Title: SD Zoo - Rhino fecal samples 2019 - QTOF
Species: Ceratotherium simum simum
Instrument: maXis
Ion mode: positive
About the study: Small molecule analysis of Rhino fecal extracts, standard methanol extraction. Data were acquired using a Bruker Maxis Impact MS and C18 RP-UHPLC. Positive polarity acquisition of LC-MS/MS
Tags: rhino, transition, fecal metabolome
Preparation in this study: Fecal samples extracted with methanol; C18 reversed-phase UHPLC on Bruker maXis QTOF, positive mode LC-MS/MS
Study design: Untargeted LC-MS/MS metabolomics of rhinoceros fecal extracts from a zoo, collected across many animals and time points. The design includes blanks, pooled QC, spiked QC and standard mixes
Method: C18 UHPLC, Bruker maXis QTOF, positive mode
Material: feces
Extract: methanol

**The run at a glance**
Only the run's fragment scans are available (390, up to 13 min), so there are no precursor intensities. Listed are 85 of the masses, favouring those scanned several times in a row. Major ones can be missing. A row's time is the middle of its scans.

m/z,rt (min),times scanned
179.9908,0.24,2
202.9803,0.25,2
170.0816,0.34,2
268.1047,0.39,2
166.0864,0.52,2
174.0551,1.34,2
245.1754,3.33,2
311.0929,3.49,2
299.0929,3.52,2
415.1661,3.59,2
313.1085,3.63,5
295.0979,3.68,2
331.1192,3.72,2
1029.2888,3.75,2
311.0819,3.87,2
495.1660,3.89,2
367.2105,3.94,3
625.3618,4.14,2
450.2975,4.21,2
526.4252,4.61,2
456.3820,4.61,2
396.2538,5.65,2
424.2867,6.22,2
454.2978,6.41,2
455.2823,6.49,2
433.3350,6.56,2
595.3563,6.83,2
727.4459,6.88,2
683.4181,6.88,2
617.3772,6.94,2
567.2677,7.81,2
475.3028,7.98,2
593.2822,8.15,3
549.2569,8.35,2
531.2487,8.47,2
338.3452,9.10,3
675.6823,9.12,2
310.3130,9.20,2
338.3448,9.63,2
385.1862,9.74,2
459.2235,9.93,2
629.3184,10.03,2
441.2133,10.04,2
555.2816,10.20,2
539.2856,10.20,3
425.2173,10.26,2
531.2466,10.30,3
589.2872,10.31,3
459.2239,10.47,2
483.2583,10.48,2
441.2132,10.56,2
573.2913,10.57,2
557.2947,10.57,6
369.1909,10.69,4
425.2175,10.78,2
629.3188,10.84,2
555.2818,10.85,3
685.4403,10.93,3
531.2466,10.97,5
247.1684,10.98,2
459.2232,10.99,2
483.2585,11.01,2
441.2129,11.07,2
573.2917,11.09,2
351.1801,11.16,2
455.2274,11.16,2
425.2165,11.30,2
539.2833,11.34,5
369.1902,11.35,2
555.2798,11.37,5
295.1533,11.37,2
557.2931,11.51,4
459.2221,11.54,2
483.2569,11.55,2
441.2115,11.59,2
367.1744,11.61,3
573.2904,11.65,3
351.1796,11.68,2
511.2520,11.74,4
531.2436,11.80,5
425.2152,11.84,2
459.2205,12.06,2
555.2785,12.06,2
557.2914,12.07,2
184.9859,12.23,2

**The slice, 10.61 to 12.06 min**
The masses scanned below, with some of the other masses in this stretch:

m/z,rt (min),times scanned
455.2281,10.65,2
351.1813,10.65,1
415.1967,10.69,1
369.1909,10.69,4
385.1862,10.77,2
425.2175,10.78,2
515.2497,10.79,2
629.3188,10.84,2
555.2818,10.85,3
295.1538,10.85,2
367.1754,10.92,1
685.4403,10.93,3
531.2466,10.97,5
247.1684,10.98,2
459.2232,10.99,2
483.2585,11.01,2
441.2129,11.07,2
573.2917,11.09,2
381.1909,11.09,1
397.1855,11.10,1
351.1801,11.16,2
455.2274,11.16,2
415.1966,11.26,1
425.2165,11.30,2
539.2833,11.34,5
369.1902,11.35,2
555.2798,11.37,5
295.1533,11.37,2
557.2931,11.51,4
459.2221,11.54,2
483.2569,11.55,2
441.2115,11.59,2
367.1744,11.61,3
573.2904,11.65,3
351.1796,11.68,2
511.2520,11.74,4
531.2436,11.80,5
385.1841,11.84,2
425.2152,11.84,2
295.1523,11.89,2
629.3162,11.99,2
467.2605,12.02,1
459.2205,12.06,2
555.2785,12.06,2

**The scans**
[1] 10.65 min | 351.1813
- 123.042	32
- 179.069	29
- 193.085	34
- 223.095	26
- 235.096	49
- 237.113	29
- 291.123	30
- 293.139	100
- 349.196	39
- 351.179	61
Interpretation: Likely formula C17H28O6 ([M+Na]+, ion C17H28NaO6+). Estimated probability 0.81.

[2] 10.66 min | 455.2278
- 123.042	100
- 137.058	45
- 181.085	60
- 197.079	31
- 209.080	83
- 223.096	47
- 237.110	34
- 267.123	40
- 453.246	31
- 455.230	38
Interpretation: Likely formula C21H36O9 ([M+Na]+, ion C21H36NaO9+). Estimated probability 0.82.
Fragment ions:
  455.230 C21H36NaO9+ (precursor)
  267.123 C14H19O5+
  223.096 C12H15O4+
  181.085 C10H13O3+

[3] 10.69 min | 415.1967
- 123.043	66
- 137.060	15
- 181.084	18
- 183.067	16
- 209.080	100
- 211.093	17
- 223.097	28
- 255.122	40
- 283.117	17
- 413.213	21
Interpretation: Formula candidates: C21H27N4O5+, score 0.11. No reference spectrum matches.

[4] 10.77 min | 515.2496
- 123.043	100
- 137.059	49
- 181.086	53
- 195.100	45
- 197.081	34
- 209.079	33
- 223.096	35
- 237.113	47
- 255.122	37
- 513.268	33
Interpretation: Tentative composition C23H40NaO11+. This scan alone may not settle the call. Estimated probability 0.62.
Fragment ions:
  181.086 C10H13O3+

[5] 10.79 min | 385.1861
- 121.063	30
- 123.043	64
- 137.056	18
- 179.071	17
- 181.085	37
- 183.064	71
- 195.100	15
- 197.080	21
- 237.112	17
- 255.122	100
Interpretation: Tentative composition C17H30NaO8+. Estimated probability 0.60.
Fragment ions:
  181.085 C10H13O3+

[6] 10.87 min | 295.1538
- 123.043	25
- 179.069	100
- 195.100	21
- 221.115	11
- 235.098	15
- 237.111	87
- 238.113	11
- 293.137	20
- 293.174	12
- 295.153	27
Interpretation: Tentative composition C14H24NaO5+. Estimated probability 0.80.
Structure candidates for C14H24O5 [M+Na]+, most likely first:
  1,2-bis[(4S)-2,2-dimethyl-1,3-dioxolan-4-yl]but-3-en-2-ol, C=CC(O)(CC1COC(C)(C)O1)C1COC(C)(C)O1, p=0.16
  not listed, p=0.84

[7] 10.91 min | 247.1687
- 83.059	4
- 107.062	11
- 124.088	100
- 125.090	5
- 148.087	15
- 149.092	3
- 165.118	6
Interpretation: Tentative composition C12H19N6+. Estimated probability 0.74.
Fragment ions:
  148.087 C8H10N3+ (loss of C4H9N3)
  124.088 C6H10N3+ (loss of C6H9N3)

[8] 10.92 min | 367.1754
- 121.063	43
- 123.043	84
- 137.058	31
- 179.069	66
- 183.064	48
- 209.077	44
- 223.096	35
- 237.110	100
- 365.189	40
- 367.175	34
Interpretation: Tentative composition C17H28NaO7+. This scan alone may not settle the call. Estimated probability 0.68.

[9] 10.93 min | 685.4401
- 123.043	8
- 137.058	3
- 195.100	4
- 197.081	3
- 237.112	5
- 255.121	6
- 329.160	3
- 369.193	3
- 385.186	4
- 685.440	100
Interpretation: Tentative composition C42H63NaO4P+. Another ion of the same compound would help confirm this.

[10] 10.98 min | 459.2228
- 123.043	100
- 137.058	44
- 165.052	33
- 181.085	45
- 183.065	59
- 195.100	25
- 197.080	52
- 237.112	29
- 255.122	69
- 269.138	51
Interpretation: Tentative composition C20H36NaO10+. Another ion of the same compound would help confirm this. Estimated probability 0.84.
Fragment ions:
  183.065 C9H11O4+
  181.085 C10H13O3+
  165.052 C7H10NaO3+

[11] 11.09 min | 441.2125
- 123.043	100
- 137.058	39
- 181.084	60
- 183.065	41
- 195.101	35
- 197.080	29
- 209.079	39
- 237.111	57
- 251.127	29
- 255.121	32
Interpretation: Likely formula C20H34O9 ([M+Na]+, ion C20H34NaO9+). This scan alone may not settle the call. Estimated probability 0.80.
Fragment ions:
  183.065 C9H11O4+
  181.084 C8H14NaO3+

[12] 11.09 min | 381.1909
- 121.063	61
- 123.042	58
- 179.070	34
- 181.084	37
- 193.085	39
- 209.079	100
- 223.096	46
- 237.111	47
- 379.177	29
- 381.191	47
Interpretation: Likely formula C18H30O7 ([M+Na]+, ion C18H30NaO7+). This scan alone may not settle the call. Estimated probability 0.86.
Fragment ions:
  381.191 C18H30NaO7+ (precursor)
  223.096 C12H15O4+
  181.084 C8H14NaO3+

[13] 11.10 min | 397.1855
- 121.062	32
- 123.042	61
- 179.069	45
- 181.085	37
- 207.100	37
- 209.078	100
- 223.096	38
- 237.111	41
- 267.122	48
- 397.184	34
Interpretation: Likely formula C18H30O8 ([M+Na]+, ion C18H30NaO8+). This scan alone may not settle the call. Estimated probability 0.80.
Fragment ions:
  397.184 C18H30NaO8+ (precursor)
  181.085 C10H13O3+

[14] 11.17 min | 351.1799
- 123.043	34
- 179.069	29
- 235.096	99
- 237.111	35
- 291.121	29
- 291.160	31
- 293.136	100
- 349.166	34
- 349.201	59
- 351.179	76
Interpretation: Likely formula C17H28O6 ([M+Na]+, ion C17H28NaO6+). Estimated probability 0.81.
Fragment ions:
  351.179 C17H28NaO6+ (precursor)
  291.160 C17H23O4+
  291.121 C14H20NaO5+ (loss of C3H8O)

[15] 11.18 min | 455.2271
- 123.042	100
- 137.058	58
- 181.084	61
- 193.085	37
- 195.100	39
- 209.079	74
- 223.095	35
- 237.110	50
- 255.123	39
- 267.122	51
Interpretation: Formula candidates: C21H36NaO9+, score 0.08. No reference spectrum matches.

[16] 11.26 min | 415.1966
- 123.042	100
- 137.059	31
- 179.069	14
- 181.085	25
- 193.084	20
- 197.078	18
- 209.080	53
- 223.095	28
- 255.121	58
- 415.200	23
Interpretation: Tentative composition C18H32NaO9+. Another ion of the same compound would help confirm this. Estimated probability 0.83.
Fragment ions:
  193.084 C9H14NaO3+

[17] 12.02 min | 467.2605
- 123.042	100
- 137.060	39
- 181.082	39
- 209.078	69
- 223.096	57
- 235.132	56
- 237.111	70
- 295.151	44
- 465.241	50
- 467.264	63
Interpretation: Formula: undetermined. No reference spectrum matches.

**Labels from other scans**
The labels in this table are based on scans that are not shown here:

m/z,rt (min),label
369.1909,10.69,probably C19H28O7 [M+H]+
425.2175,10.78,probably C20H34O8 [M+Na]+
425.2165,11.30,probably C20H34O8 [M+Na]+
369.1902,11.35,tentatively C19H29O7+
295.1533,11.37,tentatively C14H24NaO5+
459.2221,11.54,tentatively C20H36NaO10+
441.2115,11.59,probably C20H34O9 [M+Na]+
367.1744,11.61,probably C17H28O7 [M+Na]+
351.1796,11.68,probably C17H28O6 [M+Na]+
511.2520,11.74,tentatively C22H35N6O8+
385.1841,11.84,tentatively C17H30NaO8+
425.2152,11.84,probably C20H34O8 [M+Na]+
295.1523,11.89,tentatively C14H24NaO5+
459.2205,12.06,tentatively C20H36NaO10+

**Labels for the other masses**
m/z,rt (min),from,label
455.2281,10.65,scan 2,probably C21H36O9 [M+Na]+
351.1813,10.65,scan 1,probably C17H28O6 [M+Na]+
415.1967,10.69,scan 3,unknown
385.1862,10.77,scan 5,tentatively C17H30NaO8+
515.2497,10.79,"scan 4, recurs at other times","tentatively C23H40NaO11+ (perhaps background, or a peak's tail)"
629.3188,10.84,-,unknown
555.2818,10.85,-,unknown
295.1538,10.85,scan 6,tentatively C14H24NaO5+
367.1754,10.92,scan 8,tentatively C17H28NaO7+
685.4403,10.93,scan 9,tentatively C42H63NaO4P+
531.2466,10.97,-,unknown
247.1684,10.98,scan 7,tentatively C12H19N6+
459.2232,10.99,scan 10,tentatively C20H36NaO10+
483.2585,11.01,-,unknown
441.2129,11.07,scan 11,probably C20H34O9 [M+Na]+
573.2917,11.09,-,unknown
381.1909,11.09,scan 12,probably C18H30O7 [M+Na]+
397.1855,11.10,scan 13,probably C18H30O8 [M+Na]+
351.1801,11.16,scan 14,probably C17H28O6 [M+Na]+
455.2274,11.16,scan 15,unknown
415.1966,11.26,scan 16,tentatively C18H32NaO9+
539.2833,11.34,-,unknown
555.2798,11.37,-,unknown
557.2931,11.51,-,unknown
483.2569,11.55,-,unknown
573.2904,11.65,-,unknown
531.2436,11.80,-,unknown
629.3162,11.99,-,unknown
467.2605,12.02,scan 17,unknown
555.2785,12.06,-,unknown